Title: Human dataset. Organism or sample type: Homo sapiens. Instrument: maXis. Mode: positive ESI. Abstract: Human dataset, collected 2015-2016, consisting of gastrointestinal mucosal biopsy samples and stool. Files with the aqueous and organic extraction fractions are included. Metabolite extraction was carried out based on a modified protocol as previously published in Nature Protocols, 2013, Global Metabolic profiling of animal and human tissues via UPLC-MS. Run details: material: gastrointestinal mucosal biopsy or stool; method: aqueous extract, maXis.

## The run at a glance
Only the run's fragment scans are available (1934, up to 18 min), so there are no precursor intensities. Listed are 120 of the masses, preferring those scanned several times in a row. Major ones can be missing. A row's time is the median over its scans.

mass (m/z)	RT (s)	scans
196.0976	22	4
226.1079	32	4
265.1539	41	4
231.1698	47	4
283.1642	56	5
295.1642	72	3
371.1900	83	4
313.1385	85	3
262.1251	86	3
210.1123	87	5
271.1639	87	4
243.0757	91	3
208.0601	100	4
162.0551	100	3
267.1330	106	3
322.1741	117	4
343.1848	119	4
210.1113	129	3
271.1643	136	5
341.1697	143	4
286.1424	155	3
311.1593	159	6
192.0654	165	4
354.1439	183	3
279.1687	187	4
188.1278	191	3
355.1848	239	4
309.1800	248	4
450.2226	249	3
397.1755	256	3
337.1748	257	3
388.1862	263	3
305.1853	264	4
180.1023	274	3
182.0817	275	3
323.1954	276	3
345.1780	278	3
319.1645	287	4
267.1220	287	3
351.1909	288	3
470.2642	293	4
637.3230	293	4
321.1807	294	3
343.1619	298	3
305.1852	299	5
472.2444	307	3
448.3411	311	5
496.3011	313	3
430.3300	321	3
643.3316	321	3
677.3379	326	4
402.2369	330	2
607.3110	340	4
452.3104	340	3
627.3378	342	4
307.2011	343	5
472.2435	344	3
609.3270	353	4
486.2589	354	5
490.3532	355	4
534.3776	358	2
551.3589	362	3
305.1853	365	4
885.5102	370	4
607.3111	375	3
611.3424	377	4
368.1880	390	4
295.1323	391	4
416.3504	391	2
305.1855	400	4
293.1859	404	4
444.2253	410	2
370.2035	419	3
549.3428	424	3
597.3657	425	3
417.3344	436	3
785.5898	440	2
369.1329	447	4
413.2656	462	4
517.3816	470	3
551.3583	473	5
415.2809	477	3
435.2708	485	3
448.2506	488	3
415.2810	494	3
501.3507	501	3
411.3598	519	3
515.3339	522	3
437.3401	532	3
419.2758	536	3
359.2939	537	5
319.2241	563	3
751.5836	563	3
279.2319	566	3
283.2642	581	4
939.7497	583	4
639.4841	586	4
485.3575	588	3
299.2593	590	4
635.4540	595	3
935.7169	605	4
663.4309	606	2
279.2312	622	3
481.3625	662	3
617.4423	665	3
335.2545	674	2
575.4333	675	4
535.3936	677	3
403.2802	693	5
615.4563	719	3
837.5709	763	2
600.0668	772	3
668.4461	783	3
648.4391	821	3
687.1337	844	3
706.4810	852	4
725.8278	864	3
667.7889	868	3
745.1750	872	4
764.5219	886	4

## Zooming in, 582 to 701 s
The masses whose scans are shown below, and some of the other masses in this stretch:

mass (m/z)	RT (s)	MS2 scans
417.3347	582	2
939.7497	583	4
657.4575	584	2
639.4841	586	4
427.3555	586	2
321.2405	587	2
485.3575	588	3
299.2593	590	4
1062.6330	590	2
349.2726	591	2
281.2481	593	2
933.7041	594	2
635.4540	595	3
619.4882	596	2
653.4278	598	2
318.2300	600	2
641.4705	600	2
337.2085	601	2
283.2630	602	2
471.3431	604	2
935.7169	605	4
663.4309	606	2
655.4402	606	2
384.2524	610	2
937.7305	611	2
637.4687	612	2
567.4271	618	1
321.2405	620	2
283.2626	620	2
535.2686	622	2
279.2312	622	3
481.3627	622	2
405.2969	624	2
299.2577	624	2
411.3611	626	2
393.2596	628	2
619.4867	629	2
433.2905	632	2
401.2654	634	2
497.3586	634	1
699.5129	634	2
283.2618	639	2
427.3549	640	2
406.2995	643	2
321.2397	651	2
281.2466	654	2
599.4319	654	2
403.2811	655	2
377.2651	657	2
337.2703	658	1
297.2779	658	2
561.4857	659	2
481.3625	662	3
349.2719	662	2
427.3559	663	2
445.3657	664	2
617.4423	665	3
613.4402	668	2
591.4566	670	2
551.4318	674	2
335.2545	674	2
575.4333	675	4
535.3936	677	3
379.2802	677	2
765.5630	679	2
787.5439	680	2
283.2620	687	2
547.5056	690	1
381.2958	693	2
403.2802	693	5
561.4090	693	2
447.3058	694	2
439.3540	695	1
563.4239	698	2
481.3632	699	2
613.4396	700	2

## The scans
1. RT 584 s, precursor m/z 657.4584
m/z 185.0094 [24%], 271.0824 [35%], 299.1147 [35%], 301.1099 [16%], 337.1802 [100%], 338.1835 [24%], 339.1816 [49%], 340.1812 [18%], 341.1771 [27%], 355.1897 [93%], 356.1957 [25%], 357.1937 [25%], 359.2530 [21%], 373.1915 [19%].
Candidate ion formulas, none certain: C35H66N2O7P+, score 0.12.

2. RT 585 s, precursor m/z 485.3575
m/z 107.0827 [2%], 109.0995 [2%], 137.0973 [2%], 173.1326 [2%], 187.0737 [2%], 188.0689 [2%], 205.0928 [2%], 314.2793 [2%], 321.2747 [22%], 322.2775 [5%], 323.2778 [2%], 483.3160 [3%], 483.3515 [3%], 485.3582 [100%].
By mass alone: 173.1326 C13H17+, 137.0973 C9H13O+.

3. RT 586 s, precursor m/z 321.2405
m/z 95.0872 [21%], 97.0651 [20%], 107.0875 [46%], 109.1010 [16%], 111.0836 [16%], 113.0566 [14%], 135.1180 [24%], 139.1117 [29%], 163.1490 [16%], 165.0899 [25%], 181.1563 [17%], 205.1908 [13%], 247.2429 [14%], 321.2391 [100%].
Ion formula C18H34NaO3+; adduct and structure open. Another ion of the same compound would help confirm this.

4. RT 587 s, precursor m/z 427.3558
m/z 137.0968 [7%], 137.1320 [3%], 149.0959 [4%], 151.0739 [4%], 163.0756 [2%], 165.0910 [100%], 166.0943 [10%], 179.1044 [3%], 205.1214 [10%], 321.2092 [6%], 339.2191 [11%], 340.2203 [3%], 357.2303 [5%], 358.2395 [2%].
Likely formula C29H46O2 ([M+H]+, ion C29H47O2+). (p = 0.73). Likely class: Prenol lipids.
Structure candidates for C29H46O2 [M+H]+, most likely first: 0.44 CC(C)=CCCC(C)=CCCC(C)CCCC1(C)CCc2c(C)c(O)c(C)c(C)c2O1; 0.08 CC(C)=CCCC(C)=CCCC(C)=CCCC(C)CCc1c(C)c(O)c(C)c(C)c1O; 0.48 something else
Fragment ions: m/z 137.0968 C9H13O+; m/z 165.0910 C10H13O2+; m/z 205.1214 C13H17O2+

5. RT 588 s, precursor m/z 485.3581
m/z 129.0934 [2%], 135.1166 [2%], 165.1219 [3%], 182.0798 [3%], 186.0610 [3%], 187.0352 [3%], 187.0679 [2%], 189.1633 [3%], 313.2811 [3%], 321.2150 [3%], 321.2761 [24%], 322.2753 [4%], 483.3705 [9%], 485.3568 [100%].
By mass alone: 135.1166 C10H15+.

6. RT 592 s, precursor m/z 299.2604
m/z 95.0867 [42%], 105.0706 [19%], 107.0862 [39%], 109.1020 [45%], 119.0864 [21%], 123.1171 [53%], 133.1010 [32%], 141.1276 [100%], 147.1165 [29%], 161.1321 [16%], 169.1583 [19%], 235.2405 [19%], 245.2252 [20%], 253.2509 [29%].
Tentatively 10-Oxooctadecanoic acid, CCCCCCCCC(=O)CCCCCCCCC(=O)O (C18H34O3, [M+H]+). (p = 0.63). Likely class: Fatty Acyls.
Structure candidates for C18H34O3 [M+H]+, most likely first: 0.63 10-Oxooctadecanoic acid, CCCCCCCCC(=O)CCCCCCCCC(=O)O; 0.04 FA 18:1+1O, CCCCCCCCC1OC1CCCCCCCC(=O)O; 0.33 something else
Fragment ions: m/z 95.0867 C7H11+; m/z 105.0706 C8H9+; m/z 107.0862 C8H11+; m/z 109.1020 C8H13+; m/z 119.0864 C9H11+; m/z 123.1171 C9H15+; m/z 133.1010 C10H13+; m/z 141.1276 C9H17O+; m/z 147.1165 C11H15+; m/z 161.1321 C12H17+; m/z 169.1583 C11H21O+; m/z 235.2405 C17H31+ (CH2O2 + H2O lost); m/z 245.2252 C18H29+ (3 H2O lost); m/z 253.2509 C17H33O+ (CH2O2 lost)

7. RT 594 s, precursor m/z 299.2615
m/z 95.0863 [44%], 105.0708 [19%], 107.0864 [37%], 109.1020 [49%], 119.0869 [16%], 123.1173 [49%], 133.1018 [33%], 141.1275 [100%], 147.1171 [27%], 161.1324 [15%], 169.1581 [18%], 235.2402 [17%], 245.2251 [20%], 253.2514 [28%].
By mass alone: 95.0863 C7H11+.

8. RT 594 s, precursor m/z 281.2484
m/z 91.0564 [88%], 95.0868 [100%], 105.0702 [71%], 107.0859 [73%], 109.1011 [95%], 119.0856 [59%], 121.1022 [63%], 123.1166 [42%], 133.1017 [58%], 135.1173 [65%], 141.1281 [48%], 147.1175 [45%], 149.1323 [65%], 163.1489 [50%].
Appears at about the same time as scan 6, and the two masses fit one molecule, C18H34O3, as [M+H]+ there and [M+H-H2O]+ here. The ion is then C18H33O2+.
Fragment ions: m/z 105.0702 C8H9+; m/z 107.0859 C8H11+; m/z 109.1011 C8H13+; m/z 119.0856 C9H11+; m/z 121.1022 C9H13+; m/z 123.1166 C9H15+; m/z 133.1017 C10H13+; m/z 135.1173 C10H15+; m/z 141.1281 C9H17O+; m/z 147.1175 C11H15+; m/z 149.1323 C11H17+; m/z 163.1489 C12H19+

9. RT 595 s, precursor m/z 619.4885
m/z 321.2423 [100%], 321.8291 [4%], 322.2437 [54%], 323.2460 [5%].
Ion formula probably C36H68NaO6+. (p = 0.82)

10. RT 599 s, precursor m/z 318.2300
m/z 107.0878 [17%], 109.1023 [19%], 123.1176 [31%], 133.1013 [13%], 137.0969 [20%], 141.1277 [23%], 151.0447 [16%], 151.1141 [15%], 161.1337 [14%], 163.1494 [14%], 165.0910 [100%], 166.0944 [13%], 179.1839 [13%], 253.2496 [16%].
By mass alone: 123.1176 C9H15+, 109.1023 C8H13+.

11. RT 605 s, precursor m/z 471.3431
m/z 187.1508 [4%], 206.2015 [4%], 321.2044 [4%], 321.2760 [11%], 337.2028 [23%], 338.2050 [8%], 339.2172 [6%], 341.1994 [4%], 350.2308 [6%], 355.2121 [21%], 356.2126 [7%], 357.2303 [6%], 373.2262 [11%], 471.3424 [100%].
Ion formula probably C28H48NaO4+. Another ion of the same compound would help confirm this.

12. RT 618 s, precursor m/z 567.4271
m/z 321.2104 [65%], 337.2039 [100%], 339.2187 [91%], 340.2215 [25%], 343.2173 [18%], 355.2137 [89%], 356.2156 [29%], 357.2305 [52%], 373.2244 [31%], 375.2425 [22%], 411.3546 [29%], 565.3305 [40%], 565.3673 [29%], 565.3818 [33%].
No annotation.

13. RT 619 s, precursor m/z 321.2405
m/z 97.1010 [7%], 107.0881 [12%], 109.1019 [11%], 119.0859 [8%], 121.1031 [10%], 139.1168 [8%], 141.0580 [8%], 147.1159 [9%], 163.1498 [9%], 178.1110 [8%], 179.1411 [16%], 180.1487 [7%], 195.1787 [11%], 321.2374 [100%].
Ion formula probably C18H34NaO3+. Another ion of the same compound would help confirm this.

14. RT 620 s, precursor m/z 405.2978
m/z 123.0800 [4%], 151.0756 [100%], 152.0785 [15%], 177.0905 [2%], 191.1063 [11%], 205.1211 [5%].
Likely 11'-Carboxy-gamma-chromanol, Cc1c(O)cc2c(c1C)OC(C)(CCCC(C)CCCC(C)CCC(=O)O)CC2 or a close isomer (C25H40O4, [M+H]+). (p = 0.71). Likely class: Prenol lipids.
Fragment ions: m/z 151.0756 C9H11O2+; m/z 191.1063 C12H15O2+; m/z 205.1211 C13H17O2+

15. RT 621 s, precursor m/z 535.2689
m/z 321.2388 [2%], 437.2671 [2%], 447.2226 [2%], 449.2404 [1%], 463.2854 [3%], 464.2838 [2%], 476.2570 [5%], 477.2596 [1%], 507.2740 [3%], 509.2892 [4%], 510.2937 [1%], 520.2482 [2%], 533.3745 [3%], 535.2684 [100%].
Losses from the precursor: CO to 507.2740.

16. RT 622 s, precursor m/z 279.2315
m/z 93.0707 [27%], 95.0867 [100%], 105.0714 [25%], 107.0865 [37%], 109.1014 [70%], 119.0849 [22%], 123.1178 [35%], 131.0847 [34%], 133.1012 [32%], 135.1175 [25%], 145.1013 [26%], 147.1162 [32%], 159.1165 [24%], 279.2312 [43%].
A weak lead: FA 18:3, C18H30O2, [M+H]+. (p = 0.52).
Fragment ions: m/z 93.0707 C7H9+; m/z 95.0867 C7H11+; m/z 107.0865 C8H11+; m/z 109.1014 C8H13+; m/z 119.0849 C9H11+; m/z 123.1178 C9H15+; m/z 131.0847 C10H11+; m/z 133.1012 C10H13+; m/z 135.1175 C10H15+; m/z 145.1013 C11H13+; m/z 147.1162 C11H15+; m/z 279.2312 C18H31O2+ precursor

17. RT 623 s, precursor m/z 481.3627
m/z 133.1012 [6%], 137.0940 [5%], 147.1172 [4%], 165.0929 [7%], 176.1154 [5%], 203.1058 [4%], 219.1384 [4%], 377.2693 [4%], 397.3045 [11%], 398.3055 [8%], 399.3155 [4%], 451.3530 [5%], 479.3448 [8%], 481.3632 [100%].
Candidate ion formulas, none certain: C27H49N2O5+, score 0.45. Losses from the precursor: CH2O to 451.3530. By mass alone: 147.1172 C11H15+, 133.1012 C10H13+.

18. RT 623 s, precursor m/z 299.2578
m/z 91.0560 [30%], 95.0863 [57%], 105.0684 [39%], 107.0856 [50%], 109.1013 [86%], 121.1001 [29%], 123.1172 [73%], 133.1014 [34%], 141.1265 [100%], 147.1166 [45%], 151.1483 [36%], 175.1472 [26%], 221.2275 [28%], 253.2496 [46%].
Tentatively 10-Oxooctadecanoic acid, CCCCCCCCC(=O)CCCCCCCCC(=O)O (C18H34O3, [M+H]+). (p = 0.60).
Structure candidates for C18H34O3 [M+H]+, most likely first: 0.60 10-Oxooctadecanoic acid, CCCCCCCCC(=O)CCCCCCCCC(=O)O; 0.04 FA 18:1+1O, CCCCCCCCC1OC1CCCCCCCC(=O)O; 0.36 something else
Fragment ions: m/z 95.0863 C7H11+; m/z 107.0856 C8H11+; m/z 109.1013 C8H13+; m/z 121.1001 C9H13+; m/z 123.1172 C9H15+; m/z 133.1014 C10H13+; m/z 141.1265 C9H17O+; m/z 147.1166 C11H15+; m/z 151.1483 C11H19+; m/z 221.2275 C16H29+ (C2H6O3 lost)

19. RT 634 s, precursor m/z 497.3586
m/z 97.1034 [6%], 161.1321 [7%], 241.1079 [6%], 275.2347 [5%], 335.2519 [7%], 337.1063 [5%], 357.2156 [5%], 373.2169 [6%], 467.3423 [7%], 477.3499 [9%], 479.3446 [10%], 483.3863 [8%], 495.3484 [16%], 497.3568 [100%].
Ion formula probably C30H50NaO4+.

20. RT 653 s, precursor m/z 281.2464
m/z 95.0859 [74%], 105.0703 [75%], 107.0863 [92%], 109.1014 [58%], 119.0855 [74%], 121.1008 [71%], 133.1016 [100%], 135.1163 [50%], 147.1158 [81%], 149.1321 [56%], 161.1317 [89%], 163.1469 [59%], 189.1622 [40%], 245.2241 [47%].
Level 3: C18H32O2 | [M+H]+ | FA 18:2 or isomer. Belongs to fatty acid.
Fragment ions: m/z 95.0859 C7H11+; m/z 105.0703 C8H9+; m/z 107.0863 C8H11+; m/z 109.1014 C8H13+; m/z 119.0855 C9H11+; m/z 121.1008 C9H13+; m/z 133.1016 C10H13+; m/z 135.1163 C10H15+; m/z 147.1158 C11H15+; m/z 149.1321 C11H17+; m/z 163.1469 C12H19+

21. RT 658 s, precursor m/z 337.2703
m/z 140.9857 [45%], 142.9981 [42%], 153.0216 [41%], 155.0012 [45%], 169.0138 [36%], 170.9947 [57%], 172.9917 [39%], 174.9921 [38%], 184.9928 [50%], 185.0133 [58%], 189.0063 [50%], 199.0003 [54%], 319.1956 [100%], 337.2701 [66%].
Ion formula C19H38NaO3+; adduct and structure open. Another ion of the same compound would help confirm this. Some main peaks are unassigned, so the spectrum may be mixed.

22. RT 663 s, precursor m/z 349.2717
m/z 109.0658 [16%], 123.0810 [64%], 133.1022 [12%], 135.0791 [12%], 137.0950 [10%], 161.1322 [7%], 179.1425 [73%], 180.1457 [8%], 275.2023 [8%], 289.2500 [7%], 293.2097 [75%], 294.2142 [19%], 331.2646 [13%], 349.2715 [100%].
Ion formula C22H37O3+; adduct and structure open. (p = 1.00).
Fragment ions: m/z 109.0658 C7H9O+; m/z 123.0810 C8H11O+; m/z 133.1022 C10H13+; m/z 137.0950 C9H13O+; m/z 161.1322 C12H17+; m/z 179.1425 C12H19O+; m/z 275.2023 C18H27O2+ (C4H10O lost); m/z 293.2097 C18H29O3+ (C4H8 lost); m/z 331.2646 C22H35O2+ (H2O lost); m/z 349.2715 C22H37O3+ precursor

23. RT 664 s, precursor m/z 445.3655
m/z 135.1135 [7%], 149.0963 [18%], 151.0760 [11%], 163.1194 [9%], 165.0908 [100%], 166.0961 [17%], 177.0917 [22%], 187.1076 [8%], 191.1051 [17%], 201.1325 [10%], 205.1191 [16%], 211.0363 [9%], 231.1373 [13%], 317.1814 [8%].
Ion formula C29H49O3+; adduct and structure open. (p = 0.95). Likely class: Prenol lipids.
Fragment ions: m/z 149.0963 C10H13O+; m/z 151.0760 C9H11O2+; m/z 165.0908 C10H13O2+; m/z 177.0917 C11H13O2+; m/z 231.1373 C15H19O2+

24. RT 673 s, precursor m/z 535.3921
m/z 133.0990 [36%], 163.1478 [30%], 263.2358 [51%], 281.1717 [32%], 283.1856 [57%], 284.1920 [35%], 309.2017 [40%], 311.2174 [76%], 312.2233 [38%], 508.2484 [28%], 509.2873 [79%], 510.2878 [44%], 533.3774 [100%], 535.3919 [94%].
By mass alone: 163.1478 C12H19+.

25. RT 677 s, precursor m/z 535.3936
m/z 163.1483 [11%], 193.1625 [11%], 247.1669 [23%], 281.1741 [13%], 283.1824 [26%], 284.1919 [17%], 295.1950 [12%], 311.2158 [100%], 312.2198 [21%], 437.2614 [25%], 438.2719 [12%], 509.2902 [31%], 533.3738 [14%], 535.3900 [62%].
By mass alone: 163.1483 C12H19+.

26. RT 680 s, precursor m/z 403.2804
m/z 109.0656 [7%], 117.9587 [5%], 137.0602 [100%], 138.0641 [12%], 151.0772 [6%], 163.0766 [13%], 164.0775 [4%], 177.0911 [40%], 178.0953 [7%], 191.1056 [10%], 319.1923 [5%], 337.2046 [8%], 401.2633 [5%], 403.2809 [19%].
Candidate ion formulas, none certain: C20H39N2O6+, score 0.11. By mass alone: 109.0656 C7H9O+.

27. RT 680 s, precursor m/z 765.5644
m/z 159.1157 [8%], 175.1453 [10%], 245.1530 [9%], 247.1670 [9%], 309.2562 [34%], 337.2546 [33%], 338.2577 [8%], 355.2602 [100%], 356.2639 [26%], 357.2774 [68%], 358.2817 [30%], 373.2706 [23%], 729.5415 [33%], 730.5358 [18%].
Ion formula probably C48H77O7+. This spectrum alone may not be enough to confirm it.

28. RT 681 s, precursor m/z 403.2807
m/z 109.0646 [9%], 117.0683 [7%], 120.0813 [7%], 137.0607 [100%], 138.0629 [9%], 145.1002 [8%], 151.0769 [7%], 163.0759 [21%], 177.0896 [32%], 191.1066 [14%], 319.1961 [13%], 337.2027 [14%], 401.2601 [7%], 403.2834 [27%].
By mass alone: 120.0813 C8H10N+.

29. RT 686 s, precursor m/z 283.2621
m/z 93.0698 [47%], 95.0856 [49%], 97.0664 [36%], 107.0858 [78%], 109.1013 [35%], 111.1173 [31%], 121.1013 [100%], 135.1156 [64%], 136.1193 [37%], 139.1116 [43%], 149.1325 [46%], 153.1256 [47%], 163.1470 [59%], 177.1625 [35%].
Likely formula C18H34O2 ([M+H]+, ion C18H35O2+). (p = 0.85).
Fragment ions: m/z 93.0698 C7H9+; m/z 95.0856 C7H11+; m/z 107.0858 C8H11+; m/z 109.1013 C8H13+; m/z 111.1173 C8H15+; m/z 121.1013 C9H13+; m/z 135.1156 C10H15+; m/z 139.1116 C9H15O+; m/z 149.1325 C11H17+

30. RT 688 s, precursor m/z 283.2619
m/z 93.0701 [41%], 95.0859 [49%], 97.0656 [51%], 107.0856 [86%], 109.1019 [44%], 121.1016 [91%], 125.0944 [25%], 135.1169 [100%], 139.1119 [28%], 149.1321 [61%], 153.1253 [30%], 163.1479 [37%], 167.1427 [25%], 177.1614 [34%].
Ion formula C18H35O2+; adduct and structure open. (p = 1.00).
Fragment ions: m/z 93.0701 C7H9+; m/z 95.0859 C7H11+; m/z 97.0656 C6H9O+; m/z 107.0856 C8H11+; m/z 109.1019 C8H13+; m/z 121.1016 C9H13+; m/z 135.1169 C10H15+; m/z 139.1119 C9H15O+; m/z 149.1321 C11H17+; m/z 167.1427 C11H19O+

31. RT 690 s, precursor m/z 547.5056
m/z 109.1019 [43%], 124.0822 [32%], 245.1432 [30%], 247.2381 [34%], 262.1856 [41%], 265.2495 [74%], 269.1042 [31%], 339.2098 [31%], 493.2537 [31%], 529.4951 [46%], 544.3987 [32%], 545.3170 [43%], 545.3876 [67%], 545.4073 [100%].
Ion formula probably C36H67O3+. Another ion of the same compound would help confirm this. Some main peaks are unassigned, so the spectrum may be mixed.

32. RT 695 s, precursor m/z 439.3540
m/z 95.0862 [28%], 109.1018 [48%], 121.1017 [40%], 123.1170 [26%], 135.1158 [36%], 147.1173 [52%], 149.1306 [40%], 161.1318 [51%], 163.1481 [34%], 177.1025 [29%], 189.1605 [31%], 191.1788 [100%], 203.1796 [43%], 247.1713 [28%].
Ion formula C30H47O2+; adduct and structure open. (p = 1.00).
Fragment ions: m/z 95.0862 C7H11+; m/z 109.1018 C8H13+; m/z 121.1017 C9H13+; m/z 123.1170 C9H15+; m/z 135.1158 C10H15+; m/z 147.1173 C11H15+; m/z 161.1318 C12H17+; m/z 163.1481 C12H19+; m/z 191.1788 C14H23+; m/z 203.1796 C15H23+

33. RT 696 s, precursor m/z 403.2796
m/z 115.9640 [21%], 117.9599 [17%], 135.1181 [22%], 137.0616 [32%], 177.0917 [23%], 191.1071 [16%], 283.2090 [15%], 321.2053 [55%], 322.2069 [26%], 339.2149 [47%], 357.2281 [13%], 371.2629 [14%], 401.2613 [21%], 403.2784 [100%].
By mass alone: 135.1181 C10H15+.

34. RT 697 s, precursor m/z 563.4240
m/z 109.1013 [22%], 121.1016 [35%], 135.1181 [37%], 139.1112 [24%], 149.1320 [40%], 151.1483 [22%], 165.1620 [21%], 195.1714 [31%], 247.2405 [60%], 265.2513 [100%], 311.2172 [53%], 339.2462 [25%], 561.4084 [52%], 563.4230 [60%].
By mass alone: 151.1483 C11H19+, 149.1320 C11H17+, 121.1016 C9H13+, 109.1013 C8H13+.

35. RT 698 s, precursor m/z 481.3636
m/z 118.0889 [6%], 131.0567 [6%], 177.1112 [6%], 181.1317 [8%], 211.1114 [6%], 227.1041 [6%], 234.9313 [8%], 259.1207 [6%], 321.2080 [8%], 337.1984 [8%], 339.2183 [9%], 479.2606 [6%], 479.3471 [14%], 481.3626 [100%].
Ion formula probably C30H50NaO3+. Another ion of the same compound would help confirm this.

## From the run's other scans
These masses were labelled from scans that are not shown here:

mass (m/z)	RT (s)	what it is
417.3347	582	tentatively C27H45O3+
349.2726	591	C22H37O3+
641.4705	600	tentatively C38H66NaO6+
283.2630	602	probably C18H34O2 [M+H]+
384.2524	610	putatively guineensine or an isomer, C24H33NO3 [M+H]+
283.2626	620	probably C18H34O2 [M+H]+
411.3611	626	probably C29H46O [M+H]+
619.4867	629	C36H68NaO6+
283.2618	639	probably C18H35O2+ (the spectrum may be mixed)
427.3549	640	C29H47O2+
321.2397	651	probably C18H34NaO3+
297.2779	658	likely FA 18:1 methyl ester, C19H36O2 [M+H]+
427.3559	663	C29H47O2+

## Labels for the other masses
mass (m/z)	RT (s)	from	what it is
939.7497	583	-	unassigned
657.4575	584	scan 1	unassigned
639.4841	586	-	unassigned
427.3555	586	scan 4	probably C29H46O2 [M+H]+
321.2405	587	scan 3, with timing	probably [M+Na]+ of the molecule that gives 299.2593 (tentatively 10-Oxooctadecanoic acid)
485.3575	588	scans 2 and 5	unassigned
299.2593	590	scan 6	tentatively 10-Oxooctadecanoic acid, C18H34O3 [M+H]+
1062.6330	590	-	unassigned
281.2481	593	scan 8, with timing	probably [M+H-H2O]+ of the molecule that gives 299.2593 (tentatively 10-Oxooctadecanoic acid)
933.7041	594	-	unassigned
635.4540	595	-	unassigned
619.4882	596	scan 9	tentatively C36H68NaO6+
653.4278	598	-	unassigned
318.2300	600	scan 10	unassigned
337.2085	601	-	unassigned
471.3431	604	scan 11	tentatively C28H48NaO4+
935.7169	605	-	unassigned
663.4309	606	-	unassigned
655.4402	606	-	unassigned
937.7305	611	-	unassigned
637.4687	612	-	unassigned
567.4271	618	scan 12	unassigned
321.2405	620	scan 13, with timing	probably [M+Na]+ of the molecule that gives 299.2577 (tentatively 10-Oxooctadecanoic acid)
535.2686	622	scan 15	unassigned
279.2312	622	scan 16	tentatively FA 18:3, C18H30O2 [M+H]+
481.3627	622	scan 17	unassigned
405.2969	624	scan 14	likely 11'-Carboxy-gamma-chromanol or an isomer, C25H40O4 [M+H]+
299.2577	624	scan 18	tentatively 10-Oxooctadecanoic acid, C18H34O3 [M+H]+
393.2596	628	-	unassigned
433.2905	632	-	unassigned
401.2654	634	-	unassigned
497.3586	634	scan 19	tentatively C30H50NaO4+
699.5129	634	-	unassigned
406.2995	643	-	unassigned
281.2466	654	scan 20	tentatively FA 18:2 or an isomer, C18H32O2 [M+H]+
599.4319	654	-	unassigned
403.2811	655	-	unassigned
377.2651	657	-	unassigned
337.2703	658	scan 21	probably C19H38NaO3+ (the spectrum may be mixed)
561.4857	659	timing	probably [2M+H]+ of the molecule that gives 281.2466 (tentatively FA 18:2 or an isomer)
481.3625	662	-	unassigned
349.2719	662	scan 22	C22H37O3+
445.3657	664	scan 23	C29H49O3+
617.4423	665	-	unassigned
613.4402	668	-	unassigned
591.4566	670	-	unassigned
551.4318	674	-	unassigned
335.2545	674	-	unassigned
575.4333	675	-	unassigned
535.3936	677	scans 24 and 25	unassigned
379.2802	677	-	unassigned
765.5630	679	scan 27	tentatively C48H77O7+
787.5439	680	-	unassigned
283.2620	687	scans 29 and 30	probably C18H34O2 [M+H]+
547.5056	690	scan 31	tentatively C36H67O3+ (the spectrum may be mixed)
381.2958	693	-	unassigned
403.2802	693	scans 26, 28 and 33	unassigned
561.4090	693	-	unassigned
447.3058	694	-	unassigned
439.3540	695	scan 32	C30H47O2+
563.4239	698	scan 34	unassigned
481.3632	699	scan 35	tentatively C30H50NaO3+
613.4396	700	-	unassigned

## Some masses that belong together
- At 590 s, 3 masses probably come from one molecule, tentatively 10-Oxooctadecanoic acid (C18H34O3): 299.2593 [M+H]+, 321.2405 [M+Na]+ and 281.2481 [M+H-H2O]+.
- At 624 s, 2 masses probably come from one molecule, tentatively 10-Oxooctadecanoic acid (C18H34O3): 299.2577 [M+H]+ and 321.2405 [M+Na]+.
- At 654 s, 2 masses probably come from one molecule, tentatively FA 18:2 or an isomer (C18H32O2): 281.2466 [M+H]+ and 561.4857 [2M+H]+.